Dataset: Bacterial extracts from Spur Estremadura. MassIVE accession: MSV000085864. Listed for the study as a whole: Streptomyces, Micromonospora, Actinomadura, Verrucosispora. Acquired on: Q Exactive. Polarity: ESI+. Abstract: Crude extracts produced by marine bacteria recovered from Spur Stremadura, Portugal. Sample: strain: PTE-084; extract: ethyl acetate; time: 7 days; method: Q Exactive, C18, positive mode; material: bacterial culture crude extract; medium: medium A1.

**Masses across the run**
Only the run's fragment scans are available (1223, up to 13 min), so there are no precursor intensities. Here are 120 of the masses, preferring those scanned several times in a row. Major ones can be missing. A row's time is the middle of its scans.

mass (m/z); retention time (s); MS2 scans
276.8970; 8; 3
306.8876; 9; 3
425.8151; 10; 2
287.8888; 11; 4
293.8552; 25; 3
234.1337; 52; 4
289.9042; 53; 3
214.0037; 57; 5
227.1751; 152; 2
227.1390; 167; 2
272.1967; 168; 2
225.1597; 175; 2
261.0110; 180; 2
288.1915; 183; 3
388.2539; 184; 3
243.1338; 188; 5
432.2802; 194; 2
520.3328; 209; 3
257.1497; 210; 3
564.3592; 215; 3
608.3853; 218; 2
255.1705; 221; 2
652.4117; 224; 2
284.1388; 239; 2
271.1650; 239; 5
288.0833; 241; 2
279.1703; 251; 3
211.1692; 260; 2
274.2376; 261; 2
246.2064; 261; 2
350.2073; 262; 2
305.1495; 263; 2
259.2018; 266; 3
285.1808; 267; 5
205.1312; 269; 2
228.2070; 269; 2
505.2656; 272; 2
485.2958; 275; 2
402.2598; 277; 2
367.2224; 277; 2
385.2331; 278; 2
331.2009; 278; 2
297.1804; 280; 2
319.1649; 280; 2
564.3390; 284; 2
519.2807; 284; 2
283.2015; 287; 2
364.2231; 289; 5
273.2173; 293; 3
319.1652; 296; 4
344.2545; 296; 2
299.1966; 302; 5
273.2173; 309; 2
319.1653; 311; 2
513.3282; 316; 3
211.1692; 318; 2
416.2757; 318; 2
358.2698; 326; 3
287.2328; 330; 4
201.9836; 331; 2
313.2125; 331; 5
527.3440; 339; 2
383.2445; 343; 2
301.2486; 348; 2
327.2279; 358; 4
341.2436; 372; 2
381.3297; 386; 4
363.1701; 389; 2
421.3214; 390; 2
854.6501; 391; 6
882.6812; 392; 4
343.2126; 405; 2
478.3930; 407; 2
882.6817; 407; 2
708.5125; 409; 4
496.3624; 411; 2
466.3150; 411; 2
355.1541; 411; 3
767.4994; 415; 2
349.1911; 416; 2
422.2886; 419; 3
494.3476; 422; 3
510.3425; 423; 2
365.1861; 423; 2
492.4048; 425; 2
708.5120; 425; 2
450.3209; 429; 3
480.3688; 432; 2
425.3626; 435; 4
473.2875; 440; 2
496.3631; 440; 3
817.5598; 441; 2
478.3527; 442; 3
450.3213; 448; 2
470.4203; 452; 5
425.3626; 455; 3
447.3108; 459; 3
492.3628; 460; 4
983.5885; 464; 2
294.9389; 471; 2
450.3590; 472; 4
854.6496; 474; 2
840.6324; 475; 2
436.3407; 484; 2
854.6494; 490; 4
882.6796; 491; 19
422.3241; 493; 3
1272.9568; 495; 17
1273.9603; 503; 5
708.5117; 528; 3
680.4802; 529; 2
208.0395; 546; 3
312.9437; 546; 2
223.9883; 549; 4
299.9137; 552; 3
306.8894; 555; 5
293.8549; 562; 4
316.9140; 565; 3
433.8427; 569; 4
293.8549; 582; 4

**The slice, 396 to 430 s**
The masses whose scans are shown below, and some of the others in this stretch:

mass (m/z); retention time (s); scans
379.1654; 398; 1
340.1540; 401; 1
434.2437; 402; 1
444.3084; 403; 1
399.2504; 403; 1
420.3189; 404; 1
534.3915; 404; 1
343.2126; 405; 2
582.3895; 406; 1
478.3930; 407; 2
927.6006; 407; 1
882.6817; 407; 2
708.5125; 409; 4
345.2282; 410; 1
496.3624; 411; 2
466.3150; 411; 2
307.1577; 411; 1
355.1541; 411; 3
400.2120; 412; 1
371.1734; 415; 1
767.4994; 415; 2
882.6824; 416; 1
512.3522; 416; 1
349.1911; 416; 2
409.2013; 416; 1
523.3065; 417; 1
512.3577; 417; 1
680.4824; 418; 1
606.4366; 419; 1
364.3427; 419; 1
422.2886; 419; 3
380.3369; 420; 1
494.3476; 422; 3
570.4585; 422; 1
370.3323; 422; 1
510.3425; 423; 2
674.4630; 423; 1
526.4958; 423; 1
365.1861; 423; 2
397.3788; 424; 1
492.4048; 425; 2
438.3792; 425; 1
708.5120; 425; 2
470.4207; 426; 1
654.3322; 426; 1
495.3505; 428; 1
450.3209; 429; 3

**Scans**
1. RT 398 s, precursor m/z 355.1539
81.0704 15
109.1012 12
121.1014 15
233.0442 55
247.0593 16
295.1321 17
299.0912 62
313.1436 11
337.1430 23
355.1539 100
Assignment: Ion C21H23O5+, likely [M+H]+ of C21H22O5; structure open.
Fragment ions: 355.1539 precursor; 337.1430 C21H21O4+ (H2O lost); 313.1436 C19H21O4+ (C2H2O lost); 299.0912 C17H15O5+ (C4H8 lost); 233.0442 C12H9O5+; 121.1014 C9H13+; 109.1012 C8H13+; 81.0704 C6H9+
Chance of each structure for C21H22O5 [M+H]+: Naphterpin, CC1=CC2C3=C(OC(C)(C)C2CC1)C(=O)c1c(cc(O)c(C)c1O)C3=O, p=0.33; other, p=0.67

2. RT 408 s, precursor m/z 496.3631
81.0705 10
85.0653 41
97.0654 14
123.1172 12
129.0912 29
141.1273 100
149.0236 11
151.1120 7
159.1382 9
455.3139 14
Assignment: Tentative composition C28H50NO6+.
Fragment ions: 159.1382 C9H19O2+; 151.1120 C10H15O+; 149.0236 C8H5O3+; 141.1273 C9H17O+; 129.0912 C7H13O2+; 123.1172 C9H15+; 97.0654 C6H9O+; 85.0653 C5H9O+; 81.0705 C6H9+

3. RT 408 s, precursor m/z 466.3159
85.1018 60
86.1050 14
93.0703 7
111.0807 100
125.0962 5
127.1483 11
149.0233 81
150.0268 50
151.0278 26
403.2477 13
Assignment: Ion C26H44NO6+, likely [M+NH4]+ of C26H40O6; structure open.
Fragment ions: 403.2477 C24H35O5+; 149.0233 C8H5O3+; 127.1483 C9H19+; 125.0962 C8H13O+; 111.0807 C7H11O+; 93.0703 C7H9+; 85.1018 C6H13+

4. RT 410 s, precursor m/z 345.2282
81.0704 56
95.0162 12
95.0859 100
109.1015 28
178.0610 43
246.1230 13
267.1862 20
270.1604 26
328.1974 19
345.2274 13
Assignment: Fragments with one fitting formula: 109.1015 C8H13+, 95.0859 C7H11+, 81.0704 C6H9+. Tentative formulas, best first: C19H29N4O2+, score 0.16.

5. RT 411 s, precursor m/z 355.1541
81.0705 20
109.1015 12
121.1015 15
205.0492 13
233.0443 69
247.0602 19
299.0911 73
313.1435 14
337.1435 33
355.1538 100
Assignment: The ion is C21H23O5+.
Fragment ions: 355.1538 precursor; 337.1435 C21H21O4+ (H2O lost); 313.1435 C19H21O4+ (C2H2O lost); 299.0911 C17H15O5+ (C4H8 lost); 247.0602 C13H11O5+; 233.0443 C12H9O5+; 205.0492 C11H9O4+; 121.1015 C9H13+; 109.1015 C8H13+; 81.0705 C6H9+

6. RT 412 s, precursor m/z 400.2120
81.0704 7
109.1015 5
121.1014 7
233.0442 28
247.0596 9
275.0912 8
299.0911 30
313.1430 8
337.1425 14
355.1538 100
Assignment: Tentative composition C23H30NO5+.
Fragment ions: 355.1538 C21H23O5+ (C2H7N lost); 313.1430 C19H21O4+ (C4H9NO lost); 299.0911 C17H15O5+; 275.0912 C15H15O5+; 247.0596 C13H11O5+; 233.0442 C12H9O5+; 121.1014 C9H13+; 109.1015 C8H13+; 81.0704 C6H9+

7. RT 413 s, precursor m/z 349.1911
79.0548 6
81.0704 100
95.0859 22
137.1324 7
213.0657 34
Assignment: Ion C22H25N2O2+, likely [M+H]+ of C22H24N2O2; structure open.
Fragment ions: 213.0657 C12H9N2O2+; 137.1324 C10H17+; 95.0859 C7H11+; 81.0704 C6H9+; 79.0548 C6H7+
Chance of each structure for C22H24N2O2 [M+H]+: 1-hydroxy-7-oxolavanducyanin, CC1=C(Cn2c3cc(=O)ccc-3nc3c(O)cccc32)CCC(C)(C)C1, p=0.14; Phenaziterpene A, CC(C)=CCCC(C)=CCOc1cccc2nc3c(O)cccc3nc12, p=0.05; Phenazine SC, CC(C)=CCCC(C)=CCOc1ccc(O)c2nc3ccccc3nc12, p=0.04; other, p=0.77

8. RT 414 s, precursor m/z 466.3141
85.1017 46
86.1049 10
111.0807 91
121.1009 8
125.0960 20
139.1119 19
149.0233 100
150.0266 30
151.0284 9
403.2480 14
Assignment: Ion C26H44NO6+, likely [M+NH4]+ of C26H40O6; structure open.
Fragment ions: 403.2480 C24H35O5+; 149.0233 C8H5O3+; 139.1119 C9H15O+; 125.0960 C8H13O+; 121.1009 C9H13+; 111.0807 C7H11O+; 85.1017 C6H13+

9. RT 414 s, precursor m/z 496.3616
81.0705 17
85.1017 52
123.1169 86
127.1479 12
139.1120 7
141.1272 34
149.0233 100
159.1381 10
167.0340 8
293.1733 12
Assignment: Tentative composition C28H50NO6+. This scan alone may not settle the call.
Fragment ions: 167.0340 C8H7O4+; 159.1381 C9H19O2+; 149.0233 C8H5O3+; 141.1272 C9H17O+; 139.1120 C9H15O+; 127.1479 C9H19+; 123.1169 C9H15+; 85.1017 C6H13+; 81.0705 C6H9+

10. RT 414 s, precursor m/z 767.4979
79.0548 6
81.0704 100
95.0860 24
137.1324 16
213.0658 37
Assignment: Fragments with one fitting formula: 137.1324 C10H17+, 95.0860 C7H11+, 81.0704 C6H9+, 79.0548 C6H7+.

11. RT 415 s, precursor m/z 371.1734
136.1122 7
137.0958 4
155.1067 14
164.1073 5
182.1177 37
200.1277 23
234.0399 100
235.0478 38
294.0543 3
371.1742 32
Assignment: Comes out with scan 7, and the two masses fit one molecule, C22H24N2O2, as [M+H]+ there and [M+Na]+ here. So this ion is probably C22H24N2NaO2+.
Fragment ions: 371.1742 precursor; 235.0478 C12H8N2NaO2+; 234.0399 C12H7N2NaO2+•; 182.1177 C10H16NO2+; 164.1073 C10H14NO+; 155.1067 C9H15O2+; 136.1122 C9H14N+

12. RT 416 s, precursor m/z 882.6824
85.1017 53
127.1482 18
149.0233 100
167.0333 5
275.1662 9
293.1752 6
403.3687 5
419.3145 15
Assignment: Fragments with one fitting formula: 127.1482 C9H19+, 85.1017 C6H13+.

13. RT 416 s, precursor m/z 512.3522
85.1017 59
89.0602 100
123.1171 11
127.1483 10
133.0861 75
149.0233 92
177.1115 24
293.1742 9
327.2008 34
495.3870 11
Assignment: Fragments with one fitting formula: 127.1483 C9H19+, 123.1171 C9H15+, 89.0602 C4H9O2+, 85.1017 C6H13+. Often a marker: 89.0602 (polyethylene glycol unit); isomers are possible.

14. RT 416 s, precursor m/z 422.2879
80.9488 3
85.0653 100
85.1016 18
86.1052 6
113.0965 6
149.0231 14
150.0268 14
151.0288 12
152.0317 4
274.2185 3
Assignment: Ion C24H40NO5+, likely [M+NH4]+ of C24H36O5; structure open.
Fragment ions: 149.0231 C8H5O3+; 113.0965 C7H13O+; 85.1016 C6H13+; 85.0653 C5H9O+

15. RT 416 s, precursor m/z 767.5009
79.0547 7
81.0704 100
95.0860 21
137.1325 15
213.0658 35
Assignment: Fragments with one fitting formula: 137.1325 C10H17+, 95.0860 C7H11+, 81.0704 C6H9+, 79.0547 C6H7+.

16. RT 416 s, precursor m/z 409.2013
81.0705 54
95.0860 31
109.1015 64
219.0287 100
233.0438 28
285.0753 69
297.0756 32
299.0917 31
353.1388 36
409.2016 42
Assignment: Tentative composition C25H29O5+.
Fragment ions: 409.2016 precursor; 353.1388 C21H21O5+ (C4H8 lost); 299.0917 C17H15O5+; 297.0756 C17H13O5+; 285.0753 C16H13O5+; 219.0287 C11H7O5+; 109.1015 C8H13+; 95.0860 C7H11+; 81.0705 C6H9+

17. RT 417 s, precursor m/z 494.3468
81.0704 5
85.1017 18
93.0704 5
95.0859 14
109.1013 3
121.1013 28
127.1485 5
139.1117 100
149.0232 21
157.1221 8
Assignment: The ion is C28H48NO6+.
Fragment ions: 157.1221 C9H17O2+; 149.0232 C8H5O3+; 139.1117 C9H15O+; 127.1485 C9H19+; 121.1013 C9H13+; 95.0859 C7H11+; 93.0704 C7H9+; 85.1017 C6H13+; 81.0704 C6H9+

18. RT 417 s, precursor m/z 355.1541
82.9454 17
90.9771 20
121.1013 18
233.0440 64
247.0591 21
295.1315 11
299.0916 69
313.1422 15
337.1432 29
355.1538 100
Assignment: Ion C21H23O5+, likely [M+H]+ of C21H22O5; structure open.
Fragment ions: 355.1538 precursor; 337.1432 C21H21O4+ (H2O lost); 299.0916 C17H15O5+ (C4H8 lost); 233.0440 C12H9O5+; 121.1013 C9H13+
Chance of each structure for C21H22O5 [M+H]+: Naphterpin, CC1=CC2C3=C(OC(C)(C)C2CC1)C(=O)c1c(cc(O)c(C)c1O)C3=O, p=0.33; other, p=0.67

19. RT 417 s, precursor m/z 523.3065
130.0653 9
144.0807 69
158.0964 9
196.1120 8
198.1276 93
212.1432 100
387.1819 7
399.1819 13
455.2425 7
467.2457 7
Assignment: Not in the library, but it fragments like Amauromine (C=CC(C)(C)C12CC3C(=O)N4C(CC5(C(C)(C)C=C)c6ccccc6NC45)C(=O)N3C1Nc1ccccc12) offset by +14.0157 = +CH2. 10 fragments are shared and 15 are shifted. Likely C33H38N4O2, observed as [M+H]+. The link is tentative.
Fragment ions: 467.2457 C29H31N4O2+ (C4H8 lost); 399.1819 C24H23N4O2+; 387.1819 C23H23N4O2+; 212.1432 C15H18N+; 198.1276 C14H16N+; 196.1120 C14H14N+; 158.0964 C11H12N+; 144.0807 C10H10N+; 130.0653 C9H8N+

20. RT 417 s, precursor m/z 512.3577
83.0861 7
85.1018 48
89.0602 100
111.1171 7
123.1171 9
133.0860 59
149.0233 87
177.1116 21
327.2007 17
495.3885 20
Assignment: Tentative composition C28H50NO7+.
Fragment ions: 149.0233 C8H5O3+; 123.1171 C9H15+; 111.1171 C8H15+; 85.1018 C6H13+; 83.0861 C6H11+

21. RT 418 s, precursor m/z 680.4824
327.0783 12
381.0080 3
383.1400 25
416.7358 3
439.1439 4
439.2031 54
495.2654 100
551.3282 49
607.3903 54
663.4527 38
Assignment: Likely Tris(2,4-di-tert-butylphenyl)phosphate, CC(C)(C)c1ccc(OP(=O)(Oc2ccc(C(C)(C)C)cc2C(C)(C)C)Oc2ccc(C(C)(C)C)cc2C(C)(C)C)c(C(C)(C)C)c1 (C42H63O4P, [M+NH4]+). Class: Organic phosphoric acids and derivatives.
Fragment ions: 663.4527 C42H64O4P+ (NH3 lost); 607.3903 C38H56O4P+ (C4H11N lost); 551.3282 C34H48O4P+; 495.2654 C30H40O4P+; 439.2031 C26H32O4P+; 383.1400 C22H24O4P+; 327.0783 C18H16O4P+
Chance of each structure for C42H63O4P [M+NH4]+: Tris(2,4-di-tert-butylphenyl)phosphate, CC(C)(C)c1ccc(OP(=O)(Oc2ccc(C(C)(C)C)cc2C(C)(C)C)Oc2ccc(C(C)(C)C)cc2C(C)(C)C)c(C(C)(C)C)c1, p=0.75; other, p=0.25

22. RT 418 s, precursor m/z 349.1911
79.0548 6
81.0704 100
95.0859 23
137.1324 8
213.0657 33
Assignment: Ion C22H25N2O2+, likely [M+H]+ of C22H24N2O2; structure open.
Fragment ions: 213.0657 C12H9N2O2+; 137.1324 C10H17+; 95.0859 C7H11+; 81.0704 C6H9+; 79.0548 C6H7+
Chance of each structure for C22H24N2O2 [M+H]+: 1-hydroxy-7-oxolavanducyanin, CC1=C(Cn2c3cc(=O)ccc-3nc3c(O)cccc32)CCC(C)(C)C1, p=0.14; Phenaziterpene A, CC(C)=CCCC(C)=CCOc1cccc2nc3c(O)cccc3nc12, p=0.05; Phenazine SC, CC(C)=CCCC(C)=CCOc1ccc(O)c2nc3ccccc3nc12, p=0.04; other, p=0.77

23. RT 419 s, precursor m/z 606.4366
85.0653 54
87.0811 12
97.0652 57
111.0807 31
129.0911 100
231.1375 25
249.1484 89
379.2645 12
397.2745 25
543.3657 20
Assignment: Tentative composition C35H60NO7+.
Fragment ions: 249.1484 C15H21O3+; 231.1375 C15H19O2+; 129.0911 C7H13O2+; 111.0807 C7H11O+; 97.0652 C6H9O+; 87.0811 C5H11O+; 85.0653 C5H9O+

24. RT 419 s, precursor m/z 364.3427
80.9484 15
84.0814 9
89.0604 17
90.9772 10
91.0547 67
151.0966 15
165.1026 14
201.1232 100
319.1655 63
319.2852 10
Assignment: The ion is C20H46NO4+. This scan alone may not settle the call. Some main peaks are unassigned, so the spectrum may be mixed.

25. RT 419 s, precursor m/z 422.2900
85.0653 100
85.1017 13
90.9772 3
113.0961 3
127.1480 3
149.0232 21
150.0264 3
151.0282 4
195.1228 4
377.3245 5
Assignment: Ion C24H40NO5+, likely [M+NH4]+ of C24H36O5; structure open.
Fragment ions: 149.0232 C8H5O3+; 85.1017 C6H13+; 85.0653 C5H9O+

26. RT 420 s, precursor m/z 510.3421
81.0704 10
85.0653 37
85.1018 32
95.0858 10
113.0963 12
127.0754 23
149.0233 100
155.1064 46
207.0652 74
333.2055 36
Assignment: Tentative composition C28H48NO7+.
Fragment ions: 333.2055 C20H29O4+; 207.0652 C11H11O4+; 155.1064 C9H15O2+; 149.0233 C8H5O3+; 127.0754 C7H11O2+; 113.0963 C7H13O+; 95.0858 C7H11+; 85.1018 C6H13+; 85.0653 C5H9O+; 81.0704 C6H9+

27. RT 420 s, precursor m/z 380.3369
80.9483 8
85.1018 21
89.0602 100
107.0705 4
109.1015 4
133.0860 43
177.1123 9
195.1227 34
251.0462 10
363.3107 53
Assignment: Likely 3,6,9,12-Tetraoxatetracosan-1-ol, CCCCCCCCCCCCOCCOCCOCCOCCO or a close isomer (C20H42O5, [M+NH4]+). Class: Organooxygen compounds.
Fragment ions: 363.3107 C20H43O5+ (NH3 lost); 195.1227 C8H19O5+; 109.1015 C8H13+; 107.0705 C4H11O3+; 85.1018 C6H13+

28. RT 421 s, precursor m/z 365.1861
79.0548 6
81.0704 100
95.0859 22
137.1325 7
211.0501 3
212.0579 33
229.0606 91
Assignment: Ion C22H25N2O3+, likely [M+H]+ of C22H24N2O3; structure open. Class: Diazanaphthalenes.
Fragment ions: 229.0606 C12H9N2O3+; 212.0579 C12H8N2O2+•; 137.1325 C10H17+; 95.0859 C7H11+; 81.0704 C6H9+; 79.0548 C6H7+
Chance of each structure for C22H24N2O3 [M+H]+: Marinophenazine A, CC(C)=CCCC(C)=CCOc1cccc2c1nc1cccc(O)c1[n+]2[O-], p=0.24; other, p=0.76

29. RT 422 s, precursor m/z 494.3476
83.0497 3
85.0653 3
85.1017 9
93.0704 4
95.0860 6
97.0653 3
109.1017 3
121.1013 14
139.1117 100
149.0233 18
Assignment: The ion is C28H48NO6+.
Fragment ions: 149.0233 C8H5O3+; 139.1117 C9H15O+; 121.1013 C9H13+; 95.0860 C7H11+; 85.1017 C6H13+

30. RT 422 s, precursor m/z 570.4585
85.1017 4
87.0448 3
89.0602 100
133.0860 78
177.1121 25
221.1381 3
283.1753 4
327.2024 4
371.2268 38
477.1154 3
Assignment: Ion C29H64NO9+, likely [M+NH4]+ of C29H60O9; structure open. Class: Organooxygen compounds.
Fragment ions: 371.2268 C16H35O9+; 327.2024 C14H31O8+; 177.1121 C8H17O4+; 133.0860 C6H13O3+; 89.0602 C4H9O2+; 85.1017 C6H13+
Chance of each structure for C29H60O9 [M+NH4]+: CCCCCCCCCCCC(C)OCCOCCOCCOCCOCCOCCOCCOCCO, p=0.26; CCCCCCCCCCCCCOCCOCCOCCOCCOCCOCCOCCOCCO, p=0.14; CCCCCCCCCCC(CC)OCCOCCOCCOCCOCCOCCOCCOCCO (in silico), p=0.04; CCCCCCC(CCCCCC)OCCOCCOCCOCCOCCOCCOCCOCCO (in silico), p=0.03; other, p=0.53

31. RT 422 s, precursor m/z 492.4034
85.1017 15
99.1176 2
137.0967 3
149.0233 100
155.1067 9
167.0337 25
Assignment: Ion C30H54NO4+, likely [M+NH4]+ of C30H50O4; structure open. Class: Benzene and substituted derivatives.
Fragment ions: 167.0337 C8H7O4+; 155.1067 C9H15O2+; 149.0233 C8H5O3+; 85.1017 C6H13+
Chance of each structure for C30H50O4 [M+NH4]+: Diundecyl phthalate, CCCCCCCCCCCOC(=O)c1ccccc1C(=O)OCCCCCCCCCCC, p=0.04; bis(9-methyldecyl) benzene-1,4-dicarboxylate, CC(C)CCCCCCCCOC(=O)c1ccc(C(=O)OCCCCCCCCC(C)C)cc1, p=0.03; CCCCCCCCCCCCOC(=O)c1ccc(C(=O)OCCCCCCCCCC)cc1 (in silico), p=0.03; other, p=0.90

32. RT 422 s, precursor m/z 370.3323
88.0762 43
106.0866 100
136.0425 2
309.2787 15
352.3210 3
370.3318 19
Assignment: Probably FA 18:1 amide of diethanolamine, C22H43NO3, as [M+H]+.
Fragment ions: 370.3318 precursor; 309.2787 C20H37O2+ (C2H7NO lost); 106.0866 C4H12NO2+; 88.0762 C4H10NO+

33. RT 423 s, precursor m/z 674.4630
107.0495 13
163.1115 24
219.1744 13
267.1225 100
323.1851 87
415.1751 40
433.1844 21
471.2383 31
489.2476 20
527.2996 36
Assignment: Likely CC(C)(C)c1cc(CCC(=O)OCC(CO)(CO)COC(=O)CCc2cc(C(C)(C)C)c(O)c(C(C)(C)C)c2)cc(C(C)(C)C)c1O (C39H60O8, [M+NH4]+). Class: Benzene and substituted derivatives.
Fragment ions: 489.2476 C27H37O8+; 323.1851 C18H27O5+; 267.1225 C14H19O5+; 219.1744 C15H23O+; 163.1115 C11H15O+; 107.0495 C7H7O+ hydroxybenzyl
Chance of each structure for C39H60O8 [M+NH4]+: CC(C)(C)c1cc(CCC(=O)OCC(CO)(CO)COC(=O)CCc2cc(C(C)(C)C)c(O)c(C(C)(C)C)c2)cc(C(C)(C)C)c1O, p=0.77; other, p=0.23

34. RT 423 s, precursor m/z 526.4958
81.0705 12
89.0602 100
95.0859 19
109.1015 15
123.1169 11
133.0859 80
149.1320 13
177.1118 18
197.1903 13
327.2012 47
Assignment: Fragments with one fitting formula: 149.1320 C11H17+, 123.1169 C9H15+, 109.1015 C8H13+, 95.0859 C7H11+, 89.0602 C4H9O2+, 81.0705 C6H9+. Often a marker: 89.0602 (polyethylene glycol unit); isomers are possible.

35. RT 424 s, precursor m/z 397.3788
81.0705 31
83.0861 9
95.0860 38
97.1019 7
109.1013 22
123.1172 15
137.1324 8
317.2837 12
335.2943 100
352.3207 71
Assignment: Precursor loses C2H7N to 352.3207. Fragments with one fitting formula: 137.1324 C10H17+, 123.1172 C9H15+, 109.1013 C8H13+, 97.1019 C7H13+, 95.0860 C7H11+, 83.0861 C6H11+, 81.0705 C6H9+. Tentative formulas, best first: C24H49N2O2+, score 0.19.

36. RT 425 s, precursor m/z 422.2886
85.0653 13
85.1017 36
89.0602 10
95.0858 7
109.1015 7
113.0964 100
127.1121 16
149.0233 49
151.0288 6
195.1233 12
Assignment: Tentative composition C24H40NO5+. This scan alone may not settle the call.
Fragment ions: 195.1233 C8H19O5+; 149.0233 C8H5O3+; 127.1121 C8H15O+; 113.0964 C7H13O+; 109.1015 C8H13+; 95.0858 C7H11+; 85.1017 C6H13+; 85.0653 C5H9O+

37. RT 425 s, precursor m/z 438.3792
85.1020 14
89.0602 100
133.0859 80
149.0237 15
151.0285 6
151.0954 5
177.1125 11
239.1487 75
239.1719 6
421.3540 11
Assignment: Ion C23H52NO6+, likely [M+NH4]+ of C23H48O6; structure open. Class: Organooxygen compounds.
Fragment ions: 421.3540 C23H49O6+ (NH3 lost); 239.1487 C10H23O6+; 85.1020 C6H13+
Chance of each structure for C23H48O6 [M+NH4]+: 2-[2-[2-[2-(2-tridecoxyethoxy)ethoxy]ethoxy]ethoxy]ethanol, CCCCCCCCCCCCCOCCOCCOCCOCCOCCO, p=0.13; CCCCCCCCCCCC(C)OCCOCCOCCOCCOCCO (in silico), p=0.08; CCCCCCCC(CCCCC)OCCOCCOCCOCCOCCO, p=0.03; other, p=0.76

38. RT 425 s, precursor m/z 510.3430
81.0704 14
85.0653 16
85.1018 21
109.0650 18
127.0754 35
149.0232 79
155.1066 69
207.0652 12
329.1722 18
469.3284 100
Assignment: Tentative composition C28H48NO7+. This scan alone may not settle the call.
Fragment ions: 207.0652 C11H11O4+; 155.1066 C9H15O2+; 149.0232 C8H5O3+; 127.0754 C7H11O2+; 109.0650 C7H9O+; 85.1018 C6H13+; 85.0653 C5H9O+; 81.0704 C6H9+

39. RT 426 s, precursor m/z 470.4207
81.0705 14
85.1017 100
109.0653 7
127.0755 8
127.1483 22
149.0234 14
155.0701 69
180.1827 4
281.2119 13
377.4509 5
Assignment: The ion is C28H56NO4+. Class: Fatty Acyls.
Fragment ions: 155.0701 C8H11O3+; 127.1483 C9H19+; 127.0755 C7H11O2+; 109.0653 C7H9O+; 85.1017 C6H13+; 81.0705 C6H9+

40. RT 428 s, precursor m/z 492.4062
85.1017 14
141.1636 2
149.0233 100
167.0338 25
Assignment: Ion C30H54NO4+, likely [M+NH4]+ of C30H50O4; structure open. Class: Benzene and substituted derivatives.
Fragment ions: 167.0338 C8H7O4+; 149.0233 C8H5O3+; 85.1017 C6H13+
Chance of each structure for C30H50O4 [M+NH4]+: Diundecyl phthalate, CCCCCCCCCCCOC(=O)c1ccccc1C(=O)OCCCCCCCCCCC, p=0.04; bis(9-methyldecyl) benzene-1,4-dicarboxylate, CC(C)CCCCCCCCOC(=O)c1ccc(C(=O)OCCCCCCCCC(C)C)cc1, p=0.03; CCCCCCCCCCCCOC(=O)c1ccc(C(=O)OCCCCCCCCCC)cc1 (in silico), p=0.03; other, p=0.90

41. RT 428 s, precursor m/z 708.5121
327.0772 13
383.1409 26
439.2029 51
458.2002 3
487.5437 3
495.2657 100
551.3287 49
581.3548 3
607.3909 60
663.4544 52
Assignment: Precursor loses C2H7N to 663.4544. Tentative formulas, best first: C44H71NO4P+, score 0.13.

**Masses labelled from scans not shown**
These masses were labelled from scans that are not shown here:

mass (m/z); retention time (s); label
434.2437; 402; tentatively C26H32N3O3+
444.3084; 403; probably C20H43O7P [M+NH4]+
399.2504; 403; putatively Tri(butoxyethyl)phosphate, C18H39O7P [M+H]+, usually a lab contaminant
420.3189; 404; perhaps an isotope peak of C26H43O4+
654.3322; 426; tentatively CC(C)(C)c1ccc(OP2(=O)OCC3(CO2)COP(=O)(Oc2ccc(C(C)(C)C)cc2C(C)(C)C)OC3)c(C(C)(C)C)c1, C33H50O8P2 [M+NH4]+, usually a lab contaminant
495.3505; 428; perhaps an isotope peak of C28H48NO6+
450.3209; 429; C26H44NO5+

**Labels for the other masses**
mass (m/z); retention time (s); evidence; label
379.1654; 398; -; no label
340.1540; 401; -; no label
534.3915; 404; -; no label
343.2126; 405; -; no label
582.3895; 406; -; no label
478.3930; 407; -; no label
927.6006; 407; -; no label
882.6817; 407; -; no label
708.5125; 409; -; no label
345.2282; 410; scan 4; no label
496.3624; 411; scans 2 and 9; tentatively C28H50NO6+
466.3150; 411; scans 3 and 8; probably C26H40O6 [M+NH4]+
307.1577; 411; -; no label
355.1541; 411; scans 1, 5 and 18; probably C21H22O5 [M+H]+
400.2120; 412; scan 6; tentatively C23H30NO5+
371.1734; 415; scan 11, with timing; probably [M+Na]+ of the molecule that gives 349.1911 (C22H24N2O2)
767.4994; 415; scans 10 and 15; no label
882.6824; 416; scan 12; no label
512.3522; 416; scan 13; no label
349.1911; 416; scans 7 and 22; probably C22H24N2O2 [M+H]+
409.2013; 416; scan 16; tentatively C25H29O5+
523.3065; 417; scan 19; probably C33H38N4O2 [M+H]+
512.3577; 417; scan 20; tentatively C28H50NO7+
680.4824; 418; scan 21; likely Tris(2,4-di-tert-butylphenyl)phosphate, C42H63O4P [M+NH4]+, usually a lab contaminant
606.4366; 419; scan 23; tentatively C35H60NO7+
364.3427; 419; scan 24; probably C20H46NO4+ (the spectrum may be mixed)
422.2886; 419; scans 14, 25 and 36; probably C24H36O5 [M+NH4]+
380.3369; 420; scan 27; likely 3,6,9,12-Tetraoxatetracosan-1-ol or an isomer, C20H42O5 [M+NH4]+, usually a lab contaminant
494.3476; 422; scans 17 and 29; C28H48NO6+
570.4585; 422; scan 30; probably C29H60O9 [M+NH4]+
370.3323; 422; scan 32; likely FA 18:1 amide of diethanolamine, C22H43NO3 [M+H]+, usually a lab contaminant
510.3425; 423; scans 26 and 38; tentatively C28H48NO7+
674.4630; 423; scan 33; likely CC(C)(C)c1cc(CCC(=O)OCC(CO)(CO)COC(=O)CCc2cc(C(C)(C)C)c(O)c(C(C)(C)C)c2)cc(C(C)(C)C)c1O, C39H60O8 [M+NH4]+, usually a lab contaminant
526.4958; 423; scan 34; no label
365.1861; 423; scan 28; probably C22H24N2O3 [M+H]+
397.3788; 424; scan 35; no label
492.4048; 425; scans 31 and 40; probably C30H50O4 [M+NH4]+
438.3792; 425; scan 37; probably C23H48O6 [M+NH4]+
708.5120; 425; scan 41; no label
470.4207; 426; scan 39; C28H56NO4+

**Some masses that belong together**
- At 416 s, 2 masses probably come from one molecule, C22H24N2O2: 349.1911 [M+H]+ and 371.1734 [M+Na]+.